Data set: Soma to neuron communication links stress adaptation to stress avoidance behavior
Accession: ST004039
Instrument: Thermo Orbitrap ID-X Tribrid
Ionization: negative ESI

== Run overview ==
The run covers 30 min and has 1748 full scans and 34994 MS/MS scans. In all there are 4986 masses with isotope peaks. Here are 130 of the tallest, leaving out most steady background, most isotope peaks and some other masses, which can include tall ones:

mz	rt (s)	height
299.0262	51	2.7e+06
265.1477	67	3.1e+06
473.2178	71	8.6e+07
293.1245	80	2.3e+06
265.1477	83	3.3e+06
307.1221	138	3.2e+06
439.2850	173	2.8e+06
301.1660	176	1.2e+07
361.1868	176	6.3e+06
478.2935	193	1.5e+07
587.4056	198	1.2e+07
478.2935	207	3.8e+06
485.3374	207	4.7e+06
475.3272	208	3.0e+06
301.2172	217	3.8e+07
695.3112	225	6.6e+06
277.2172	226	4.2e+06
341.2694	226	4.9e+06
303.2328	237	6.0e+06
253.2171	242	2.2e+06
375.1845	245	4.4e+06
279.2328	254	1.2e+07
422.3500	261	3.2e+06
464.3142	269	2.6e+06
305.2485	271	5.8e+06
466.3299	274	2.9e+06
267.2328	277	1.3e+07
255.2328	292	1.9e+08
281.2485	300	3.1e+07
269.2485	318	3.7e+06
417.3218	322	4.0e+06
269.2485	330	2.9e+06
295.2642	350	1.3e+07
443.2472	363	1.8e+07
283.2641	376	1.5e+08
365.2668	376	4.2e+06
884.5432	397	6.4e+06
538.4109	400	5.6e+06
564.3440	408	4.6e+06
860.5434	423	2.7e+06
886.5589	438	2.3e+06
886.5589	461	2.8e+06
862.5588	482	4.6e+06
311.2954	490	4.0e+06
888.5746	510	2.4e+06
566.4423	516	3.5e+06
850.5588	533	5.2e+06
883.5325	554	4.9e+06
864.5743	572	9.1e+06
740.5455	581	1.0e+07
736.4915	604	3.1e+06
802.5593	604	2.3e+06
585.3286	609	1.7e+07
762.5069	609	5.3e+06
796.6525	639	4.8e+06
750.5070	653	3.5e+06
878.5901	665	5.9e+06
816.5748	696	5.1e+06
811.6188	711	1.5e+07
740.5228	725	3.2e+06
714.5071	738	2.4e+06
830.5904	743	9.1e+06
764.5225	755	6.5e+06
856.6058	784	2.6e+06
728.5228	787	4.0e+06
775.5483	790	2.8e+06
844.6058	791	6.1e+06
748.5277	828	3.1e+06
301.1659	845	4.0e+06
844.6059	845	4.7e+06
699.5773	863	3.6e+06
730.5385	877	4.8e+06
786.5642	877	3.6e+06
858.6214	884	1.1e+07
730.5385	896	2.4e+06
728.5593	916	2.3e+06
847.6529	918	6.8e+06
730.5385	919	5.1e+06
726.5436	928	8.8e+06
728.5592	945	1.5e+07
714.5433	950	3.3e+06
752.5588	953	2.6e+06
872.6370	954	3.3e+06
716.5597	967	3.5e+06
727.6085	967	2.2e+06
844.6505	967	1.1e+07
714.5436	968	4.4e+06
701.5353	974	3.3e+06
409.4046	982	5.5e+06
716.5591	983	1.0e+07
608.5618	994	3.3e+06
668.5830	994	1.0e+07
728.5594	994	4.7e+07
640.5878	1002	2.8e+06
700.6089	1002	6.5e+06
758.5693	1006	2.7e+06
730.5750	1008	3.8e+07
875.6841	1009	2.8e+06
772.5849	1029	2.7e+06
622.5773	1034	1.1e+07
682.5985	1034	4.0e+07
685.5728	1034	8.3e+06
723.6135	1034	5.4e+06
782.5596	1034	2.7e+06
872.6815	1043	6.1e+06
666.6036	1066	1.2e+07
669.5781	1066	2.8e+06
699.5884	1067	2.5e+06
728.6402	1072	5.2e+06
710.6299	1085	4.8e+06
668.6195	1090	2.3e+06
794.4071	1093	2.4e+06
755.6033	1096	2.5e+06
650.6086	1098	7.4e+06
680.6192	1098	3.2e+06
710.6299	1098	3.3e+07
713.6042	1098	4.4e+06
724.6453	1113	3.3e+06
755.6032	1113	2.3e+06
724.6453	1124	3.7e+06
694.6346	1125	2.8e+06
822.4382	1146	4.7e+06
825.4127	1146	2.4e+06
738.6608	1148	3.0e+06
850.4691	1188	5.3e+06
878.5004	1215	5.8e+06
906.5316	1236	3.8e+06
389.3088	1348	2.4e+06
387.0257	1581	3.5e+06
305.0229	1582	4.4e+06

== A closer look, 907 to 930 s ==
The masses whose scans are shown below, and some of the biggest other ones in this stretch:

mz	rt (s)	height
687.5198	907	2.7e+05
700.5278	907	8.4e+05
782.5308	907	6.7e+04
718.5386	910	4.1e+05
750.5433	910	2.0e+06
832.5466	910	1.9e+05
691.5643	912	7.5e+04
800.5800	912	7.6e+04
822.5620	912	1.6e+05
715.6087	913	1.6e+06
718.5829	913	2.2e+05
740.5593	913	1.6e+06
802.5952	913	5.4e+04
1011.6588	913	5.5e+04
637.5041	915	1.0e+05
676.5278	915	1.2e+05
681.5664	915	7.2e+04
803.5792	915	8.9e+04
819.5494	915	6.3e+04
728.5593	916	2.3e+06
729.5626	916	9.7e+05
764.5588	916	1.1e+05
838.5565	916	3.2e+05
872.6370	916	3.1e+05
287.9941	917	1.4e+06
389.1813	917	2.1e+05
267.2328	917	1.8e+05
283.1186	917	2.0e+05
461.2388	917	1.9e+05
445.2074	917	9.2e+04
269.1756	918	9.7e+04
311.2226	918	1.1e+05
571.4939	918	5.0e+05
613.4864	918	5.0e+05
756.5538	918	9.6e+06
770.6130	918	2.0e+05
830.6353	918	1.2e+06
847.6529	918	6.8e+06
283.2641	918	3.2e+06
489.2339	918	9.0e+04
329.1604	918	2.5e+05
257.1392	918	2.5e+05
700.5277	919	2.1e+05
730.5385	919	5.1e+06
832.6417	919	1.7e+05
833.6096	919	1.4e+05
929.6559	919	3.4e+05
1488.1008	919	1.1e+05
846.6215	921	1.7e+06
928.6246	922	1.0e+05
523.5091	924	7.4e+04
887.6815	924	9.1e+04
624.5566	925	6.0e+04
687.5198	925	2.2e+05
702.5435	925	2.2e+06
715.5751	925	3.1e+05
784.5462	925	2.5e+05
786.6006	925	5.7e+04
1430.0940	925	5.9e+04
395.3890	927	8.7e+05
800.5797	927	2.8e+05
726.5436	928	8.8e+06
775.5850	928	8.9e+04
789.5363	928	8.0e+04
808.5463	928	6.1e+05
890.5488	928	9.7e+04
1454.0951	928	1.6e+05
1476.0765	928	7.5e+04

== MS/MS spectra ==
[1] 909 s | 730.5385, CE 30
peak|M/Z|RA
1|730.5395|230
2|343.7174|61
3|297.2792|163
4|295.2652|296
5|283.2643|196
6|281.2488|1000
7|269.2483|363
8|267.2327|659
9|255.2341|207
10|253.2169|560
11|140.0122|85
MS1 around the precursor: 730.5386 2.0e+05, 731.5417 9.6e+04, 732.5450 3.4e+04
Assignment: [M-H]- of PE 35:1, C40H78NO8P (rule-based lipid annotation).
Annotated peaks:
  730.5395 C40H77NO8P- (precursor)
  297.2792 C19H37O2-
  295.2652 C19H35O2-
  283.2643 C18H35O2-
  281.2488 C18H33O2-
  269.2483 C17H33O2-
  267.2327 C17H31O2-
  253.2169 C16H29O2-
  140.0122 C2H7NO4P-

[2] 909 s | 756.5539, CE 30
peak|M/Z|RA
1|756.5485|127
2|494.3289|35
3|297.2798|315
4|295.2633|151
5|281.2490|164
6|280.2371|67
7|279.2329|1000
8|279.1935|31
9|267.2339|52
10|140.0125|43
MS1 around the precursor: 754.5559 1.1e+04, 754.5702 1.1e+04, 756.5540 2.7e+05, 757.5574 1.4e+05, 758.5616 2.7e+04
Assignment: [M-H]- of PE 37:2, C42H80NO8P (rule-based lipid annotation).
Annotated peaks:
  756.5485 C42H79NO8P- (precursor)
  297.2798 C19H37O2-
  295.2633 C19H35O2-
  281.2490 C18H33O2-
  279.2329 C18H31O2-
  267.2339 C17H31O2-
  140.0125 C2H7NO4P-

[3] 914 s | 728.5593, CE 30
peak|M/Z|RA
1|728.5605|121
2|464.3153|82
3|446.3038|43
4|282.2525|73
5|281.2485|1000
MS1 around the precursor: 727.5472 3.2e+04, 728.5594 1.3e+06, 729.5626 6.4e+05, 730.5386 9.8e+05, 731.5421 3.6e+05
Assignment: Ion C41H79NO7P-, likely [M-H]- of C41H80NO7P; structure open. (p = 0.99).
Annotated peaks:
  728.5605 C41H79NO7P- (precursor)
  464.3153 C23H47NO6P-
  446.3038 C23H45NO5P-
  281.2485 C18H33O2-

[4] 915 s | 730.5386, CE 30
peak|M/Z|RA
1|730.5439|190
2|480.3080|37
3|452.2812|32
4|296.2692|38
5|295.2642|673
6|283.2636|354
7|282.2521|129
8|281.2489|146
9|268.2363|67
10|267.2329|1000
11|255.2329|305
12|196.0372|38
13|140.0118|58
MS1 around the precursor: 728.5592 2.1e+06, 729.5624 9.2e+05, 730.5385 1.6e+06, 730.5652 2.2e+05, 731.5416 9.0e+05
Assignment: Level 3: PE 35:1 | C40H78NO8P | [M-H]-.
Annotated peaks:
  730.5439 C40H77NO8P- (precursor)
  295.2642 C19H35O2-
  283.2636 C18H35O2-
  281.2489 C18H33O2-
  267.2329 C17H31O2-
  255.2329 C16H31O2-
  140.0118 C2H7NO4P-

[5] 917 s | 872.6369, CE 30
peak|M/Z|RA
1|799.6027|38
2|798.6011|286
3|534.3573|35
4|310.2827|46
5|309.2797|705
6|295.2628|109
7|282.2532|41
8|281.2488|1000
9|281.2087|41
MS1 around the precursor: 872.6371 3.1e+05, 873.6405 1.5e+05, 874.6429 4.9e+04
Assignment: [M+CH3COO]- of PC 18:1_20:1, C46H88NO8P (rule-based lipid annotation).
Annotated peaks:
  798.6011 C45H85NO8P- (loss of C3H6O2)
  309.2797 C20H37O2-
  281.2488 C18H33O2-

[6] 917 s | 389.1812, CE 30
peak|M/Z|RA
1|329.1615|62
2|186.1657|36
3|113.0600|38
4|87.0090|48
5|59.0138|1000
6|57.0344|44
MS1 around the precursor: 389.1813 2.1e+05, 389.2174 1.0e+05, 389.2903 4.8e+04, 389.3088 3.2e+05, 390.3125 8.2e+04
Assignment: Composition C18H29O9-; not identified further. (p = 0.99).
Annotated peaks:
  329.1615 C16H25O7- (loss of C2H4O2)
  87.0090 C3H3O3-
  59.0138 C2H3O2-
  57.0344 C3H5O-

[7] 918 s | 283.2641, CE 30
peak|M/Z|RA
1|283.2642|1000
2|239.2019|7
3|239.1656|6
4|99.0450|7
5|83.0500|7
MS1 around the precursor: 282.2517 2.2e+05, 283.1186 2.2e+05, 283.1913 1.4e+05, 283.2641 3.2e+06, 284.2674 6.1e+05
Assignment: Composition C18H35O2-; not identified further. Possibly formed in the source. (p = 0.96).
Annotated peaks:
  283.2642 C18H35O2- (precursor)
  239.2019 C15H27O2- (loss of C3H8)
  99.0450 C5H7O2-
  83.0500 C5H7O-

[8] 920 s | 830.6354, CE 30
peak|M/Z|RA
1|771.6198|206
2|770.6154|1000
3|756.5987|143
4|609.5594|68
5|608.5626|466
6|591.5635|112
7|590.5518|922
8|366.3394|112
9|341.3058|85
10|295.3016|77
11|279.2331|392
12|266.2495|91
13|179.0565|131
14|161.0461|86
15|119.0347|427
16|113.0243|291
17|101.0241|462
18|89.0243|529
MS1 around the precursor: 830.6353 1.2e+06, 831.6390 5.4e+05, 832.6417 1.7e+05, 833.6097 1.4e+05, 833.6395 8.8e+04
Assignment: Ion C46H88NO11-, likely [M+CH3COO]- of C44H85NO9; structure open. (p = 0.98). Likely class: Fatty Acyls.
Annotated peaks:
  770.6154 C44H84NO9- (loss of C2H4O2)
  756.5987 C43H82NO9- (loss of C3H6O2)
  608.5626 C38H74NO4-
  590.5518 C38H72NO3-
  341.3058 C21H41O3-
  295.3016 C20H39O-
  279.2331 C18H31O2-
  266.2495 C17H32NO-
  179.0565 C6H11O6-
  161.0461 C6H9O5-
  119.0347 C4H7O4-
  113.0243 C5H5O3-
  101.0241 C4H5O3-
  89.0243 C3H5O3-

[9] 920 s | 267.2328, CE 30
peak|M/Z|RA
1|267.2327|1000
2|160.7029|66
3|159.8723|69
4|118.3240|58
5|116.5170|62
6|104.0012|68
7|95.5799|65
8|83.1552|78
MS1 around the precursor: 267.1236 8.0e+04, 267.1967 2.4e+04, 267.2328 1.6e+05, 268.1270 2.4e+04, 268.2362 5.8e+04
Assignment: Tentative composition C17H31O2-. Another ion of the same compound would help confirm this.

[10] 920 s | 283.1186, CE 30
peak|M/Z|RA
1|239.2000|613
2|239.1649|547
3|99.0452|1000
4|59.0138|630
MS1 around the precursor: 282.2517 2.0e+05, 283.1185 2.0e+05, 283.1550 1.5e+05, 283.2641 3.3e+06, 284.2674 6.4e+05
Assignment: Tentative composition C14H19O6-. A better scan would help confirm this. (p = 0.88) The spectrum may be mixed.
Annotated peaks:
  99.0452 C5H7O2-
  59.0138 C2H3O2-

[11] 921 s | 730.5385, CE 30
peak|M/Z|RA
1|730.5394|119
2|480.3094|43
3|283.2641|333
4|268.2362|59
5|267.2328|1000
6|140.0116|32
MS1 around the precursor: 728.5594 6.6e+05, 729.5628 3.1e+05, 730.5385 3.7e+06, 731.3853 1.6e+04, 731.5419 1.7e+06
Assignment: Fragments are those of a phosphatidylethanolamine. Mass fits PE 17:1_18:0, C40H78NO8P, as [M-H]-. Chain lengths come from the fragments; sn-positions and double-bond positions are open.
Annotated peaks:
  730.5394 C40H77NO8P- (precursor)
  480.3094 C23H47NO7P-
  283.2641 C18H35O2-
  267.2328 C17H31O2-

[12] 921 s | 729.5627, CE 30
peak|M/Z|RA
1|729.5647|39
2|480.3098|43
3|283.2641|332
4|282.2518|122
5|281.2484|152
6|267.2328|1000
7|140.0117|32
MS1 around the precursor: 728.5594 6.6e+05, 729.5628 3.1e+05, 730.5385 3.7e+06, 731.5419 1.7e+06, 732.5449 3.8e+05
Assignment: Likely the lipid PE O-36:2 (C41H80NO7P, [M-H]-). The selected precursor is its M+1 isotope peak. (p = 0.90)

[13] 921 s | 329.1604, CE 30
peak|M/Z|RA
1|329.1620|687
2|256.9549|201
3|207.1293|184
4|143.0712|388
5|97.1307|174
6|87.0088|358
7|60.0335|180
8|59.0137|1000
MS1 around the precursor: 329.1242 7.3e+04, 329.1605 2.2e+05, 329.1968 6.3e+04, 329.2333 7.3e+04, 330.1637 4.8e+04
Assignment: Composition C16H25O7-; not identified further. A better scan would help confirm this. (p = 0.92) The spectrum may be mixed.
Annotated peaks:
  329.1620 C16H25O7- (precursor)
  143.0712 C7H11O3-
  87.0088 C3H3O3-
  59.0137 C2H3O2-

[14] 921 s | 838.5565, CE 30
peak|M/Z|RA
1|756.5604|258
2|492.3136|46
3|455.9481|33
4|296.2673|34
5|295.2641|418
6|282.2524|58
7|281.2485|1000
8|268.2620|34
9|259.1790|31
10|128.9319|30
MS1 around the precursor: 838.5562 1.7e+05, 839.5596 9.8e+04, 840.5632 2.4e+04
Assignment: This mass peaks at the same time as that of scan 2, and together they fit one molecule, C42H80NO8P, as [M-H]- there and [M-H+CH3COONa]- here. From this scan alone: A weak lead: PE 38:2, C43H82NO8P, [M-H+HCOONa]-. Another ion of the same compound would help confirm this. (p = 0.54).
Annotated peaks:
  295.2641 C19H35O2-
  281.2485 C18H33O2-

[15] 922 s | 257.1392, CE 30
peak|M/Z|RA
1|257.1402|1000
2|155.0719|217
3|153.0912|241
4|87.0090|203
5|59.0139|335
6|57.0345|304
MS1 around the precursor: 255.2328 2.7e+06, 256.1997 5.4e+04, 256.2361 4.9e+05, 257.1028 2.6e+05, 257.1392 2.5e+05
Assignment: Ion C13H21O5-, likely [M-H]- of C13H22O5; structure open. (p = 0.74) The spectrum may be mixed.
Annotated peaks:
  257.1402 C13H21O5- (precursor)
  155.0719 C8H11O3-
  153.0912 C9H13O2-
  87.0090 C3H3O3-
  59.0139 C2H3O2-
  57.0345 C3H5O-

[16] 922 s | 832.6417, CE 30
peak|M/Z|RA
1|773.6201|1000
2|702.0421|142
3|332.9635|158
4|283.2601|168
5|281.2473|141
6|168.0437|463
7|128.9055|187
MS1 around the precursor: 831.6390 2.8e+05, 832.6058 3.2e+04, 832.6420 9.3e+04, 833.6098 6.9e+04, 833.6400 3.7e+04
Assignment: Tentative composition C46H88NO11-. The selected precursor is its M+2 isotope peak.

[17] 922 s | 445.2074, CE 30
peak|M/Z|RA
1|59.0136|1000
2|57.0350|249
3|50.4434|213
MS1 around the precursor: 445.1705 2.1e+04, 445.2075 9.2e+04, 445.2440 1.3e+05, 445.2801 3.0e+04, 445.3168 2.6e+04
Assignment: Tentative composition C21H33O10-. A better scan would help confirm this. (p = 0.77) The spectrum may be mixed.
Annotated peaks:
  59.0136 C2H3O2-
  57.0350 C3H5O-

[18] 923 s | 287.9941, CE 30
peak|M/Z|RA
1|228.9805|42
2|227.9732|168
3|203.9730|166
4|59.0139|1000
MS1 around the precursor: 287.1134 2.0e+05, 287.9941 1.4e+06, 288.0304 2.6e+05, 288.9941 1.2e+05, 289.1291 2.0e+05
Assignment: Losses from the precursor: C2H4O2 to 227.9732. Tentative formulas, best first: C8H8N3O5P2- 0.59. If right, neutral C8H9N3O5P2, [M-H]-. If C8H8N3O5P2-: assigned ions: 227.9732 C6H4N3O3P2-, 203.9730 C4H4N3O3P2-, 59.0139 C2H3O2-.

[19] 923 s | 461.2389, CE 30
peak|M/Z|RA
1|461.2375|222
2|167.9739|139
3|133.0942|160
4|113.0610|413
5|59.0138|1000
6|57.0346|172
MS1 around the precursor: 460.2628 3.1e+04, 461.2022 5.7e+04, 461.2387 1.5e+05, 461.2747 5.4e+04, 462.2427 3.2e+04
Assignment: Tentative composition C22H37O10-. (p = 0.72).
Annotated peaks:
  461.2375 C22H37O10- (precursor)
  113.0610 C6H9O2-
  59.0138 C2H3O2-
  57.0346 C3H5O-

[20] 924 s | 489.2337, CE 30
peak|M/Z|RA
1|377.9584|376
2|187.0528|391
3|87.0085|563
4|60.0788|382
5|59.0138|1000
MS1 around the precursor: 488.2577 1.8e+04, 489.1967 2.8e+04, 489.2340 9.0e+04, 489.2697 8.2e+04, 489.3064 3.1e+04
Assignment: Tentative composition C23H37O11-. A better scan would help confirm this. (p = 0.69) The spectrum may be mixed.
Annotated peaks:
  87.0085 C3H3O3-
  59.0138 C2H3O2-

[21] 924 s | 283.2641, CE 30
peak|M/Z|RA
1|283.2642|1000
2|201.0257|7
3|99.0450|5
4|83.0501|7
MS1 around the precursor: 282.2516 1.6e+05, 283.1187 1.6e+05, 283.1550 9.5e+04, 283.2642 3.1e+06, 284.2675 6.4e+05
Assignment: Tentative composition C18H35O2-. Possibly formed in the source. (p = 0.54).
Annotated peaks:
  283.2642 C18H35O2- (precursor)
  99.0450 C5H7O2-
  83.0501 C5H7O-

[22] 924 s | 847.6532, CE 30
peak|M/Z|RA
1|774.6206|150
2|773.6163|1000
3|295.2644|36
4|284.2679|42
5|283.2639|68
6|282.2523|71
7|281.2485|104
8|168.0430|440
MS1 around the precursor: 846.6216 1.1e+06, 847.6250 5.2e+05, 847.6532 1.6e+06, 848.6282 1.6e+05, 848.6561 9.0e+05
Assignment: Likely the lipid SM 39:1;O3 (C44H89N2O7P, [M+CH3COO]-). (p = 0.89).
Annotated peaks:
  773.6163 C43H86N2O7P- (loss of C3H6O2)
  283.2639 C18H35O2-
  281.2485 C18H33O2-
  168.0430 C4H11NO4P-

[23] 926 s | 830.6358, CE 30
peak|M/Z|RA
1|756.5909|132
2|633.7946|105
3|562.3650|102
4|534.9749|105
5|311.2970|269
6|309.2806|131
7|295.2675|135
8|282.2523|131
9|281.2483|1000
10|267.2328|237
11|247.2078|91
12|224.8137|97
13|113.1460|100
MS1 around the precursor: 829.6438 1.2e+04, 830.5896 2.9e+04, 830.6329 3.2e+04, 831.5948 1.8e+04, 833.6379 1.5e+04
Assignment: Ion C46H88NO11-, likely [M+CH3COO]- of C44H85NO9; structure open. (p = 0.91). Likely class: Fatty Acyls. A better scan would help confirm this.
Annotated peaks:
  309.2806 C20H37O2-
  281.2483 C18H33O2-
  267.2328 C17H31O2-

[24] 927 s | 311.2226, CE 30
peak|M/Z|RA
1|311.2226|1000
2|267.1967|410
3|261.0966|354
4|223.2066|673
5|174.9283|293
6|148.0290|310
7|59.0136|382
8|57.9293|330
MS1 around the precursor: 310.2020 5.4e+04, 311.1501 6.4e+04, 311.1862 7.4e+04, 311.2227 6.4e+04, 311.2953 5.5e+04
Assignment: Composition C18H31O4-; not identified further. A better scan would help confirm this. (p = 0.94) The spectrum may be mixed.
Annotated peaks:
  311.2226 C18H31O4- (precursor)
  267.1967 C16H27O3- (loss of C2H4O)
  223.2066 C15H27O- (loss of C3H4O3)
  59.0136 C2H3O2-

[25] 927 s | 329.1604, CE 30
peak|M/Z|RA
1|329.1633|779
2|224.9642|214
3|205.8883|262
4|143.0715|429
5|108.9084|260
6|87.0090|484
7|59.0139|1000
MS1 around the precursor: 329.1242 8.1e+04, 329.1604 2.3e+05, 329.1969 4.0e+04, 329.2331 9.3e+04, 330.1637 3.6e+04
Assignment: Tentative formulas, best first: C16H25O7- 0.78. If C16H25O7-: fragments: 143.0715 C7H11O3-, 87.0090 C3H3O3-, 59.0139 C2H3O2-. The spectrum may be mixed.

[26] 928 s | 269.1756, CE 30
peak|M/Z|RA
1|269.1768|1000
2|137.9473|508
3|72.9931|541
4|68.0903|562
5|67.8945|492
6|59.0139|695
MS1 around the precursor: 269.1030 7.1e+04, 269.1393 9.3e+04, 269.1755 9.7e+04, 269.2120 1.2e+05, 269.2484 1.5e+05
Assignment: Tentative composition C15H25O4-. The spectrum may be mixed.

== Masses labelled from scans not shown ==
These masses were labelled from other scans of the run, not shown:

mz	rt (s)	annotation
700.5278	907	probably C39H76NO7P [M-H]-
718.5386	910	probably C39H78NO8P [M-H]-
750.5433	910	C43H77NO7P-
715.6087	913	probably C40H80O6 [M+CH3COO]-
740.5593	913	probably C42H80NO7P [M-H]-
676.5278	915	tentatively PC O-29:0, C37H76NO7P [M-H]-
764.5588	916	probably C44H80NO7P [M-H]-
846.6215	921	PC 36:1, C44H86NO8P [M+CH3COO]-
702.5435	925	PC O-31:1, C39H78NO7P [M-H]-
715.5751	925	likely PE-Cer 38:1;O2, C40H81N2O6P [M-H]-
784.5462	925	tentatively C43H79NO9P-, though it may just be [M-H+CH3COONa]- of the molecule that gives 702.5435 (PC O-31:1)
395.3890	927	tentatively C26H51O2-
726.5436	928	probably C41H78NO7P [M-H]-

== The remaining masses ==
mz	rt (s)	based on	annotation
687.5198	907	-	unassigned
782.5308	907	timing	probably [M-H+CH3COONa]- of the molecule that gives 700.5278 (C39H76NO7P)
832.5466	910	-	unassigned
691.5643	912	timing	probably [M+Cl]- of the molecule that gives 715.6087 (C40H80O6)
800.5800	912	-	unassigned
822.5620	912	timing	probably [M-H+CH3COONa]- of the molecule that gives 740.5593 (C42H80NO7P)
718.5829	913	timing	probably [M+NO3]- of the molecule that gives 715.6087 (C40H80O6)
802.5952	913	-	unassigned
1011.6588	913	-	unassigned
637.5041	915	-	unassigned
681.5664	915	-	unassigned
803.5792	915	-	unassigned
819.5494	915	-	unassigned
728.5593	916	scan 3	probably C41H80NO7P [M-H]-
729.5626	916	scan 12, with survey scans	probably an isotope peak of 728.5593
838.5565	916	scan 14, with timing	tentatively PE 38:2, C43H82NO8P [M-H+HCOONa]-, though it may just be [M-H+CH3COONa]- of the molecule that gives 756.5538 (PE 37:2)
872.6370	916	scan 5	PC 18:1_20:1, C46H88NO8P [M+CH3COO]-
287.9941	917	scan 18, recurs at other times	unassigned (perhaps background, or a peak's tail)
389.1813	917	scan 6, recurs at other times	C18H29O9- (perhaps background, or a peak's tail)
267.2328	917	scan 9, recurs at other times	tentatively C17H31O2- (perhaps background, or a peak's tail)
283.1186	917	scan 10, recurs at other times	tentatively C14H19O6- (the spectrum may be mixed) (perhaps background, or a peak's tail)
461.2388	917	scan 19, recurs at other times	tentatively C22H37O10- (perhaps background, or a peak's tail)
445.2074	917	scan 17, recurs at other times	tentatively C21H33O10- (the spectrum may be mixed) (perhaps background, or a peak's tail)
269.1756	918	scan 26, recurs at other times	tentatively C15H25O4- (the spectrum may be mixed) (perhaps background, or a peak's tail)
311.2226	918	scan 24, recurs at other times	probably C18H31O4- (the spectrum may be mixed) (perhaps background, or a peak's tail)
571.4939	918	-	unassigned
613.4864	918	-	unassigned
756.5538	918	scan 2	PE 37:2, C42H80NO8P [M-H]-
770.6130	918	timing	probably [M-H]- of the molecule that gives 830.6353 (C44H85NO9)
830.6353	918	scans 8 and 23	probably C44H85NO9 [M+CH3COO]-
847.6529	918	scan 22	likely SM 39:1;O3, C44H89N2O7P [M+CH3COO]-
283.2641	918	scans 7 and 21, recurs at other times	C18H35O2- (perhaps background, or a peak's tail)
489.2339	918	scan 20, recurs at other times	tentatively C23H37O11- (the spectrum may be mixed) (perhaps background, or a peak's tail)
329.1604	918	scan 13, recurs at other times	probably C16H25O7- (the spectrum may be mixed) (perhaps background, or a peak's tail)
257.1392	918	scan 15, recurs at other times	probably C13H22O5 [M-H]- (the spectrum may be mixed) (perhaps background, or a peak's tail)
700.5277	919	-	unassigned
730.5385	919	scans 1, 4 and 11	PE 35:1, C40H78NO8P [M-H]-
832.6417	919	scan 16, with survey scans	probably an isotope peak of 830.6353
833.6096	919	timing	probably [M+NO3]- of the molecule that gives 830.6353 (C44H85NO9)
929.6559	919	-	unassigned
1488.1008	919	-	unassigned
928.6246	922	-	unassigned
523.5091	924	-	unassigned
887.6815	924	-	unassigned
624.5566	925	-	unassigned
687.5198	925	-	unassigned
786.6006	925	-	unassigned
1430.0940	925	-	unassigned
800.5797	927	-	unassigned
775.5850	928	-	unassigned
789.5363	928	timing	probably [M+NO3]- of the molecule that gives 726.5436 (C41H78NO7P)
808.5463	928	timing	probably [M-H+CH3COONa]- of the molecule that gives 726.5436 (C41H78NO7P)
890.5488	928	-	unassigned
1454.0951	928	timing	probably [2M-H]- of the molecule that gives 726.5436 (C41H78NO7P)
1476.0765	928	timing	probably [2M+Na-2H]- of the molecule that gives 726.5436 (C41H78NO7P)

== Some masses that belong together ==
- At 907 s, 2 masses probably come from one molecule, C39H76NO7P: 700.5278 [M-H]- and 782.5308 [M-H+CH3COONa]-.
- At 913 s, 2 masses probably come from one molecule, C42H80NO7P: 740.5593 [M-H]- and 822.5620 [M-H+CH3COONa]-.
- At 913 s, 3 masses probably come from one molecule, C40H80O6: 715.6087 [M+CH3COO]-, 691.5643 [M+Cl]- and 718.5829 [M+NO3]-.
- At 918 s, 3 masses probably come from one molecule, C44H85NO9: 830.6353 [M+CH3COO]-, 770.6130 [M-H]- and 833.6096 [M+NO3]-.
- At 928 s, 5 masses probably come from one molecule, C41H78NO7P: 726.5436 [M-H]-, 789.5363 [M+NO3]-, 808.5463 [M-H+CH3COONa]-, 1454.0951 [2M-H]- and 1476.0765 [2M+Na-2H]-.